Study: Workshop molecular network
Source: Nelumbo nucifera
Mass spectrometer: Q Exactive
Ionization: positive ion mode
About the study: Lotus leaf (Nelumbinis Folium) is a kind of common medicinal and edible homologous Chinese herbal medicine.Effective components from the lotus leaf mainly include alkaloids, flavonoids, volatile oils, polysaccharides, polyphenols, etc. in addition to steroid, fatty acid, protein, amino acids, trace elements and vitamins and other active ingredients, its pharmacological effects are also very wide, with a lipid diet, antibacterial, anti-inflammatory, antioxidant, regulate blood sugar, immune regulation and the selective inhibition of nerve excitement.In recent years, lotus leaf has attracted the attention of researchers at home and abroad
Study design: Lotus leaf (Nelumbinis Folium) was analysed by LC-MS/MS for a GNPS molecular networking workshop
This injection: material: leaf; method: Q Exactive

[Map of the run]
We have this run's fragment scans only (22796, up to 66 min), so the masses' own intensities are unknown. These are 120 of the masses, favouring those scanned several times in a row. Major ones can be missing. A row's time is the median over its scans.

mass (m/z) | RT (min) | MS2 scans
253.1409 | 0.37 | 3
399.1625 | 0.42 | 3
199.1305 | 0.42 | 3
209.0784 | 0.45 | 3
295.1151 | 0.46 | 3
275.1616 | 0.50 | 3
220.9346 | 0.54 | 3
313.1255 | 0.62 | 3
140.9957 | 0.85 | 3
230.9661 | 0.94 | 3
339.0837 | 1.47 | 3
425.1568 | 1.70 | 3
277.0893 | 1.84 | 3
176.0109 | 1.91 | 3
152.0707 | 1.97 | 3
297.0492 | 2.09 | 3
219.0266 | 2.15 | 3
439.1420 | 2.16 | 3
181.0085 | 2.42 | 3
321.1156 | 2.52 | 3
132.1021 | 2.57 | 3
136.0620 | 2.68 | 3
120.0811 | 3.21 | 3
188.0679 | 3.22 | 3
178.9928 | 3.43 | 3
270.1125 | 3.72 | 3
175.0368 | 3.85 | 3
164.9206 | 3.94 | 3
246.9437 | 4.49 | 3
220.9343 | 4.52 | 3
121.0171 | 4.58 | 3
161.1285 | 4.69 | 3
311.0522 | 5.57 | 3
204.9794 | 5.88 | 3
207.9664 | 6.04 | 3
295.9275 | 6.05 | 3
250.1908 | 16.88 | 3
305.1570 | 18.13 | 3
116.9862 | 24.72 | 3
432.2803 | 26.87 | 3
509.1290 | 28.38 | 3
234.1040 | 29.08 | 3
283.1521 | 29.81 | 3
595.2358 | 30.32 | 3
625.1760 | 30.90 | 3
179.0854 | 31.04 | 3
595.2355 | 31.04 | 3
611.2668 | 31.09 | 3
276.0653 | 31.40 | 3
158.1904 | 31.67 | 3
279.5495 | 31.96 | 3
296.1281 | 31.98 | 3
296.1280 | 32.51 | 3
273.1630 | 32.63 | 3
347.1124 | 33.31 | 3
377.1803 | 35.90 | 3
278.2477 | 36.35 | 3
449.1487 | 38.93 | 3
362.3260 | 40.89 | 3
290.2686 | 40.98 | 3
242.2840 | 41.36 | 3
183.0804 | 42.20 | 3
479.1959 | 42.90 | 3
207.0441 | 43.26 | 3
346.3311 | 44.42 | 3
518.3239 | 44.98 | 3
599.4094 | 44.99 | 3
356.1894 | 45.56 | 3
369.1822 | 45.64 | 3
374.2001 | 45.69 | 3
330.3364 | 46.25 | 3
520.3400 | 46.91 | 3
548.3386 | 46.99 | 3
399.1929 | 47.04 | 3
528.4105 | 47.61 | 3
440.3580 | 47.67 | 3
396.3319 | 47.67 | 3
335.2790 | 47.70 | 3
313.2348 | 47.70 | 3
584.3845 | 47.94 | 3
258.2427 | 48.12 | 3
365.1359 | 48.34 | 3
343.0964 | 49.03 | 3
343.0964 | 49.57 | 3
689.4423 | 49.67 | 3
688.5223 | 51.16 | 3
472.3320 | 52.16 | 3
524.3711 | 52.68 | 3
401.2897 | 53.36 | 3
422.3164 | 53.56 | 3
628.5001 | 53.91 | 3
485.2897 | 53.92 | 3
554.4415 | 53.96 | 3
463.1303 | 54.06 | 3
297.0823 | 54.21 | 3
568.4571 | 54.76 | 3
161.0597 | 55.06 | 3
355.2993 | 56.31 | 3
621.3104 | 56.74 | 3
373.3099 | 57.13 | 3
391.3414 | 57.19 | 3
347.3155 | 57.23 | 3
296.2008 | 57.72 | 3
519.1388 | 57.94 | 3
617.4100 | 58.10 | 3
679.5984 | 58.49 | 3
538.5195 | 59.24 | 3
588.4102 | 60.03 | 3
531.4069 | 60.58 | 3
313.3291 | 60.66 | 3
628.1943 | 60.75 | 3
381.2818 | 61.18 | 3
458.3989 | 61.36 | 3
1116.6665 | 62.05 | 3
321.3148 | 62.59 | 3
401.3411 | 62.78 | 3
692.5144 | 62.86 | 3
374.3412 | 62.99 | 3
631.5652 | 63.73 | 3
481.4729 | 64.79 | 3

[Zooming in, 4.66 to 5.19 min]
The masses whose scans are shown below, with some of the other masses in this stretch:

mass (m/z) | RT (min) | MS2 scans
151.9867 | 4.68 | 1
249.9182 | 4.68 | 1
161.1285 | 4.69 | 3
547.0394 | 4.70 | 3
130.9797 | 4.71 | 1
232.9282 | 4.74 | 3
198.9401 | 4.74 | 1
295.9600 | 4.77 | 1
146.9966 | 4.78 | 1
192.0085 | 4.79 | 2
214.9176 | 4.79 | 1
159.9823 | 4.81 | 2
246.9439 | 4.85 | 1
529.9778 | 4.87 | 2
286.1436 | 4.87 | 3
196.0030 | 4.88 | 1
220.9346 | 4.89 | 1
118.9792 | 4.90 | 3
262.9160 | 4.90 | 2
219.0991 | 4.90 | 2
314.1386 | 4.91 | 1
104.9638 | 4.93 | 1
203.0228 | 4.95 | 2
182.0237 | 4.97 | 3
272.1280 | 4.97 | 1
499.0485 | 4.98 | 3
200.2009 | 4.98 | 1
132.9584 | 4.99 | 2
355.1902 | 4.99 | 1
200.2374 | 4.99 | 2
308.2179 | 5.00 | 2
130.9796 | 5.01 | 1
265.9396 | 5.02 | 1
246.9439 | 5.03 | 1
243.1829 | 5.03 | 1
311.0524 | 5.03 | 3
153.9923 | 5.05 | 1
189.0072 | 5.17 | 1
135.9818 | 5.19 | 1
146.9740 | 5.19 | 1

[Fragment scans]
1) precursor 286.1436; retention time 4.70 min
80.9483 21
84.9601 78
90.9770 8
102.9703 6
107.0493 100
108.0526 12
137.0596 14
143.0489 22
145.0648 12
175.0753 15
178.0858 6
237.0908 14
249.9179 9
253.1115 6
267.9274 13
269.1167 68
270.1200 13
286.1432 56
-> Ion formula C17H20NO3+; adduct and structure open.
Peaks: 107.0493 = C7H7O+ loss of C10H13NO2; 137.0596 = C8H9O2+ loss of C9H11NO; 143.0489 = C10H7O+ loss of C7H13NO2; 145.0648 = C10H9O+ loss of C7H11NO2; 175.0753 = C11H11O2+ loss of C6H9NO; 178.0858 = C10H12NO2+ loss of C7H8O; 237.0908 = C16H13O2+; 269.1167 = C17H17O3+ loss of NH3; 286.1432 = precursor

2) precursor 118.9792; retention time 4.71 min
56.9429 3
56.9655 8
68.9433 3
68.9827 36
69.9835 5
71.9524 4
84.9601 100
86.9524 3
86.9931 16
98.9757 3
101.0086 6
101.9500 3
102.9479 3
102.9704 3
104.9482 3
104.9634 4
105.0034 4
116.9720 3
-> Reads as inorganic or metal-containing ion.

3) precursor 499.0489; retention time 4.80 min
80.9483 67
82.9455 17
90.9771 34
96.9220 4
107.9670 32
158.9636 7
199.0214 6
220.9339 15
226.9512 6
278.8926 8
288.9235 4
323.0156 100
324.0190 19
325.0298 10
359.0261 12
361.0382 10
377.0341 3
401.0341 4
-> C21H16NaO13+; most likely C21H16O13 as [M+Na]+. No structure assigned. Some main peaks are unassigned, so the spectrum may be mixed.

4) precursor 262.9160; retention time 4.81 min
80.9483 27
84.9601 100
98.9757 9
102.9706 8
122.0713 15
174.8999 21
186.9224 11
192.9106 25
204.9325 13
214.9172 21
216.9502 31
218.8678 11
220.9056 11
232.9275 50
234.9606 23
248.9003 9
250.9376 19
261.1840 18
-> Reads as inorganic or metal-containing ion.

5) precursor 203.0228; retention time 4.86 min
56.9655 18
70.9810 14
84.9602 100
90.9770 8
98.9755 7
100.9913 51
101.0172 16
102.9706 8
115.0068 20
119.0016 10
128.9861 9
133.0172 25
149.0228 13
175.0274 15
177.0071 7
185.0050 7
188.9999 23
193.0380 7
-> Reads as calcium adduct ion (CaC6H11O5+).

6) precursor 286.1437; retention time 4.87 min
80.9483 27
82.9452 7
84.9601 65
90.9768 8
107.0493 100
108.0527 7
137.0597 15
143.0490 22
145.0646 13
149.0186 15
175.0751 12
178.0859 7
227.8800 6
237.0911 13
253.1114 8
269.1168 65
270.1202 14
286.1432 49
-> Ion formula C17H20NO3+; adduct and structure open.
Peaks: 107.0493 = C7H7O+ loss of C10H13NO2; 137.0597 = C8H9O2+ loss of C9H11NO; 143.0490 = C10H7O+ loss of C7H13NO2; 145.0646 = C10H9O+ loss of C7H11NO2; 175.0751 = C11H11O2+ loss of C6H9NO; 178.0859 = C10H12NO2+ loss of C7H8O; 237.0911 = C16H13O2+; 269.1168 = C17H17O3+ loss of NH3; 286.1432 = precursor

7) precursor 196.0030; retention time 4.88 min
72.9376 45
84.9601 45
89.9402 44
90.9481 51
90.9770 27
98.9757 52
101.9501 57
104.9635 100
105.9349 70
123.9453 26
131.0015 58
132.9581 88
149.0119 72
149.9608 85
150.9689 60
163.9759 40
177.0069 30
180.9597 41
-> Reads as inorganic or metal-containing ion.

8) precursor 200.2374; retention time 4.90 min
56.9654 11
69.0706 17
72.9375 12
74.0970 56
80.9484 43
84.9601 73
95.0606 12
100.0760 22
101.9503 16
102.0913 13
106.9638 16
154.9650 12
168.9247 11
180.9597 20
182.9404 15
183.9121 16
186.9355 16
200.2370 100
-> Tentative composition C13H30N+. Some main peaks are unassigned, so the spectrum may be mixed.

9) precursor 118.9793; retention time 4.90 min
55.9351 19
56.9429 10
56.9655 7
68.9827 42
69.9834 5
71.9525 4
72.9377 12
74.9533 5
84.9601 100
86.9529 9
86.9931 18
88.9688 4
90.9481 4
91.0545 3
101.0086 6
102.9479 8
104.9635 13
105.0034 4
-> Reads as inorganic or metal-containing ion.

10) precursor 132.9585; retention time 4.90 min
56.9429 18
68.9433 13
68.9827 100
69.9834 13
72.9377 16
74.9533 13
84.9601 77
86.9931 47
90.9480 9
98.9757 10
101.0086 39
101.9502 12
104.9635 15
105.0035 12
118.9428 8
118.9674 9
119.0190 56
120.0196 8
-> Losses from the precursor: CO to 104.9635, C2H4O2 to 72.9377, CH2O2 + H2O to 68.9433. No confident formula. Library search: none.

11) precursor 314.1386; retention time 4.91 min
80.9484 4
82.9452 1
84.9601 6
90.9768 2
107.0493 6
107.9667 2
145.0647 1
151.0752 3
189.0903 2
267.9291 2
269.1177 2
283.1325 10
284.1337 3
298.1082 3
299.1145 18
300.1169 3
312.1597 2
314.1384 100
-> C18H20NO4+; most likely C18H19NO4 as [M+H]+. No structure assigned.

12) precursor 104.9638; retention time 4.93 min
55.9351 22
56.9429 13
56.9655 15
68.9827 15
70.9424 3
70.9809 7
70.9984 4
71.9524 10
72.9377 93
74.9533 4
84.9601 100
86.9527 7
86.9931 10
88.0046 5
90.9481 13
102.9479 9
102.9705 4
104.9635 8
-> Reads as inorganic or metal-containing ion.

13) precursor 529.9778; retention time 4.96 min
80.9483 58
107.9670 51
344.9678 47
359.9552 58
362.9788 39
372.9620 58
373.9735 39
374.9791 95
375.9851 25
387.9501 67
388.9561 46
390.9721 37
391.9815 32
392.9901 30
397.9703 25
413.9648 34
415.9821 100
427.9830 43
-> Reads as inorganic or metal-containing ion.

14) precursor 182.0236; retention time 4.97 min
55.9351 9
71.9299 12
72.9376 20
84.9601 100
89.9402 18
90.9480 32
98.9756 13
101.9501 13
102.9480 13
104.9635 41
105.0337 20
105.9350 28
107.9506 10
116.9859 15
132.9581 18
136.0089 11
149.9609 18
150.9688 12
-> Reads as inorganic or metal-containing ion.

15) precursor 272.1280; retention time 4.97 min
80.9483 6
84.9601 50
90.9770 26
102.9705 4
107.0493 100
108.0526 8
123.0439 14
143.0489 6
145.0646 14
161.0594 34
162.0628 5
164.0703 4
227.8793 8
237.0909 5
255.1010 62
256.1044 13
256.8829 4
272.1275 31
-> Ion formula C16H18NO3+; adduct and structure open.
Peaks: 107.0493 = C7H7O+ loss of C9H11NO2; 123.0439 = C7H7O2+ loss of C9H11NO; 143.0489 = C10H7O+ loss of C6H11NO2; 145.0646 = C10H9O+ loss of C6H9NO2; 161.0594 = C10H9O2+ loss of C6H9NO; 164.0703 = C9H10NO2+ loss of C7H8O; 237.0909 = C16H13O2+ loss of H2O + NH3; 255.1010 = C16H15O3+ loss of NH3; 272.1275 = precursor

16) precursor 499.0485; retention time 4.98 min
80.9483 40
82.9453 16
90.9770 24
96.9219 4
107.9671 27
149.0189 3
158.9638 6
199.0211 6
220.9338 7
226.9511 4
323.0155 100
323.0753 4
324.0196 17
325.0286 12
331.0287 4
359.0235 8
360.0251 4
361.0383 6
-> C21H16NaO13+; most likely C21H16O13 as [M+Na]+. No structure assigned. Some main peaks are unassigned, so the spectrum may be mixed.

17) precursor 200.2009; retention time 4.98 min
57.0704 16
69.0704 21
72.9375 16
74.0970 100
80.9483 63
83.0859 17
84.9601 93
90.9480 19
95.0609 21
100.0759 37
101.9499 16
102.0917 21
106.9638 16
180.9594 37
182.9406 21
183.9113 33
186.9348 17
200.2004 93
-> Tentative composition C12H26NO+.

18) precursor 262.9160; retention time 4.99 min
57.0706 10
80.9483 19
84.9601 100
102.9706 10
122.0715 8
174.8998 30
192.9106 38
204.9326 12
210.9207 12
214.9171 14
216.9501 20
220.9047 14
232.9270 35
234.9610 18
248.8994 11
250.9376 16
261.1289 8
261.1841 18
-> Reads as inorganic or metal-containing ion.

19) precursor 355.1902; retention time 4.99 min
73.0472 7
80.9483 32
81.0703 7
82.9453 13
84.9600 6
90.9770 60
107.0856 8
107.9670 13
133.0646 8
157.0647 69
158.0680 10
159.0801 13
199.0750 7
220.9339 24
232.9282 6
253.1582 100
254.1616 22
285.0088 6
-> C22H27O4+; most likely C22H26O4 as [M+H]+. No structure assigned.
Candidates for C22H26O4 [M+H]+, with the chance of each: CC(=O)Oc1ccc2c(c1)CCC1C2=CCC2(C)C(OC(C)=O)CCC12: 0.29; not listed: 0.71
Peaks: 81.0703 = C6H9+; 107.0856 = C8H11+; 133.0646 = C9H9O+; 157.0647 = C11H9O+ loss of C11H18O3; 159.0801 = C11H11O+ loss of C11H16O3; 199.0750 = C13H11O2+ loss of C9H16O2; 253.1582 = C18H21O+ loss of C4H6O3

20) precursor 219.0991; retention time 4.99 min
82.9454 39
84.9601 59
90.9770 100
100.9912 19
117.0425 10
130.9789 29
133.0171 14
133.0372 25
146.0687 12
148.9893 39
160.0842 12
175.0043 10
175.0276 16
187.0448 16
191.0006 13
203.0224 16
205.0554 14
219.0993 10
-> No confident formula. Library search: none.

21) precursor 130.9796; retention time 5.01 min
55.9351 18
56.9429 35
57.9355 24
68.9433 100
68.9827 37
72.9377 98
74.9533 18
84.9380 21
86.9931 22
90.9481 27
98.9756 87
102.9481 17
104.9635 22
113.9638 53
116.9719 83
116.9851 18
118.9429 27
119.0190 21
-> Reads as inorganic or metal-containing ion.

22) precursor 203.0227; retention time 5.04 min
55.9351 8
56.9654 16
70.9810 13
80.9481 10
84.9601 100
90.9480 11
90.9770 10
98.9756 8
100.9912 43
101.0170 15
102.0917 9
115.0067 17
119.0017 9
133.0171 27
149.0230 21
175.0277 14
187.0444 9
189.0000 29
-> Reads as calcium adduct ion (CaC7H10NO2Na+).

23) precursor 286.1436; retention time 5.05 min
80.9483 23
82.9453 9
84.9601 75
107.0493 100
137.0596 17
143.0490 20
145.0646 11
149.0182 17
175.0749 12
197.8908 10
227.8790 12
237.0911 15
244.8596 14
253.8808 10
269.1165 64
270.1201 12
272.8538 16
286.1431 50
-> Ion formula C17H20NO3+; adduct and structure open.
Peaks: 107.0493 = C7H7O+ loss of C10H13NO2; 137.0596 = C8H9O2+ loss of C9H11NO; 143.0490 = C10H7O+ loss of C7H13NO2; 145.0646 = C10H9O+ loss of C7H11NO2; 175.0749 = C11H11O2+ loss of C6H9NO; 237.0911 = C16H13O2+; 269.1165 = C17H17O3+ loss of NH3; 286.1431 = precursor

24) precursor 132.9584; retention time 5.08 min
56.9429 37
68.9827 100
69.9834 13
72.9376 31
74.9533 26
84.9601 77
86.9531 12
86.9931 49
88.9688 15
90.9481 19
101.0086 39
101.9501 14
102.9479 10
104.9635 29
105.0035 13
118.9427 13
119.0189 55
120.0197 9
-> Reads as inorganic or metal-containing ion. A better scan would help confirm this.

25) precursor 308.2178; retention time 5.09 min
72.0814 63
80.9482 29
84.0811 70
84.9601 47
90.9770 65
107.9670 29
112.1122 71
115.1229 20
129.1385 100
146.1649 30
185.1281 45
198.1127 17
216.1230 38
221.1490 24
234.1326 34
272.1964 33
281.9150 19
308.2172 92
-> C13H30N3O5+; most likely C13H29N3O5 as [M+H]+. No structure assigned.
Peaks: 72.0814 = C4H10N+; 84.0811 = C5H10N+; 112.1122 = C7H14N+ loss of C6H16N2O5; 115.1229 = C6H15N2+ loss of C7H15NO5; 129.1385 = C7H17N2+ loss of C6H13NO5; 146.1649 = C7H20N3+ loss of C6H10O5; 198.1127 = C10H16NO3+; 216.1230 = C10H18NO4+; 221.1490 = C9H21N2O4+ loss of C4H9NO; 272.1964 = C13H26N3O3+ loss of 2 H2O; 308.2172 = precursor

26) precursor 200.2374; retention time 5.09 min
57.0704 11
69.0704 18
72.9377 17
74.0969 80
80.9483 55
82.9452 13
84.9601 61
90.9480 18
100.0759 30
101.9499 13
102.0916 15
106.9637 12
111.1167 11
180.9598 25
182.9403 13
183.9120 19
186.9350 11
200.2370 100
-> Tentative composition C13H30N+.

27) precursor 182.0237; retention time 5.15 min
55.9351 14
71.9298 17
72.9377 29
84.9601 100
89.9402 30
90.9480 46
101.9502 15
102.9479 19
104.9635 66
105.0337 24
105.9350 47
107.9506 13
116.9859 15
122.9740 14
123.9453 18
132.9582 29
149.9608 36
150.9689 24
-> Reads as inorganic or metal-containing ion.

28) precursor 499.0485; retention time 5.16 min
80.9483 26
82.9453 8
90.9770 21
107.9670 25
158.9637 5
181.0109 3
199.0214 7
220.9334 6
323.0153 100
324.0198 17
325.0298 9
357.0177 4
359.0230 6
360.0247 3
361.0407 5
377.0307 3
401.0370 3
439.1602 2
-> C21H16NaO13+; most likely C21H16O13 as [M+Na]+. No structure assigned.

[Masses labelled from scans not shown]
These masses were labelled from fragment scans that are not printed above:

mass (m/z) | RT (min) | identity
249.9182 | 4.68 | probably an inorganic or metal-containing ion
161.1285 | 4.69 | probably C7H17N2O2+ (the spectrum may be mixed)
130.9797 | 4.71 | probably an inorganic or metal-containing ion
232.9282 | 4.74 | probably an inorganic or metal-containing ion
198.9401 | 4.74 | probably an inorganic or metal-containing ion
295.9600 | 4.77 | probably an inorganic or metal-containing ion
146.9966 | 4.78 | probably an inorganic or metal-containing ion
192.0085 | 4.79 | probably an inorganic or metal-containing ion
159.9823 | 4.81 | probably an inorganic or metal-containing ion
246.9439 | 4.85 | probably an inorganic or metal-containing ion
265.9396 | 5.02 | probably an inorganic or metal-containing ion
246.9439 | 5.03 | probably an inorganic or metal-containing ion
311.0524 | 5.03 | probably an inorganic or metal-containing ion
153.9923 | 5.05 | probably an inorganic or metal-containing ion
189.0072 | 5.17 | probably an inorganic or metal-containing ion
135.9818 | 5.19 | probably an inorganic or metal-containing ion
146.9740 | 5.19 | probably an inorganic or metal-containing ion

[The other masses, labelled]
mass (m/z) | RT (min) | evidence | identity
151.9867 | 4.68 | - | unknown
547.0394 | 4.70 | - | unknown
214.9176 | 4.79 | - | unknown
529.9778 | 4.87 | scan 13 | probably an inorganic or metal-containing ion
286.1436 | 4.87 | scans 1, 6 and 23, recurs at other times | C17H20NO3+ (perhaps background, or a peak's tail)
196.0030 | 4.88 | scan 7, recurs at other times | probably an inorganic or metal-containing ion (perhaps background, or a peak's tail)
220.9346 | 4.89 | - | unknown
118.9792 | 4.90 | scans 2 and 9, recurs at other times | probably an inorganic or metal-containing ion (perhaps background, or a peak's tail)
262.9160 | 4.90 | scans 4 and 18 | probably an inorganic or metal-containing ion
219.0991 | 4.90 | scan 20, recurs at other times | unknown (perhaps background, or a peak's tail)
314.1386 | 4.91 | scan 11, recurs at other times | probably C18H19NO4 [M+H]+ (perhaps background, or a peak's tail)
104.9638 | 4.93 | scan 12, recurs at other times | probably an inorganic or metal-containing ion (perhaps background, or a peak's tail)
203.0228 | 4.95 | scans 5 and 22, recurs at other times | probably a calcium adduct ion (perhaps background, or a peak's tail)
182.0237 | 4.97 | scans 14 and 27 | probably an inorganic or metal-containing ion
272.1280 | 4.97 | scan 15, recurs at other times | C16H18NO3+ (perhaps background, or a peak's tail)
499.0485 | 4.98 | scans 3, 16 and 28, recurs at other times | probably C21H16O13 [M+Na]+ (the spectrum may be mixed) (perhaps background, or a peak's tail)
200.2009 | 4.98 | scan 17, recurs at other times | tentatively C12H26NO+ (perhaps background, or a peak's tail)
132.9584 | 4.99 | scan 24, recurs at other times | probably an inorganic or metal-containing ion (perhaps background, or a peak's tail)
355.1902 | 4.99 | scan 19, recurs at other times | probably C22H26O4 [M+H]+ (perhaps background, or a peak's tail)
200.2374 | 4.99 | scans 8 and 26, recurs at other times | tentatively C13H30N+ (the spectrum may be mixed) (perhaps background, or a peak's tail)
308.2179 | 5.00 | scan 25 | probably C13H29N3O5 [M+H]+
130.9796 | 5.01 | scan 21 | probably an inorganic or metal-containing ion
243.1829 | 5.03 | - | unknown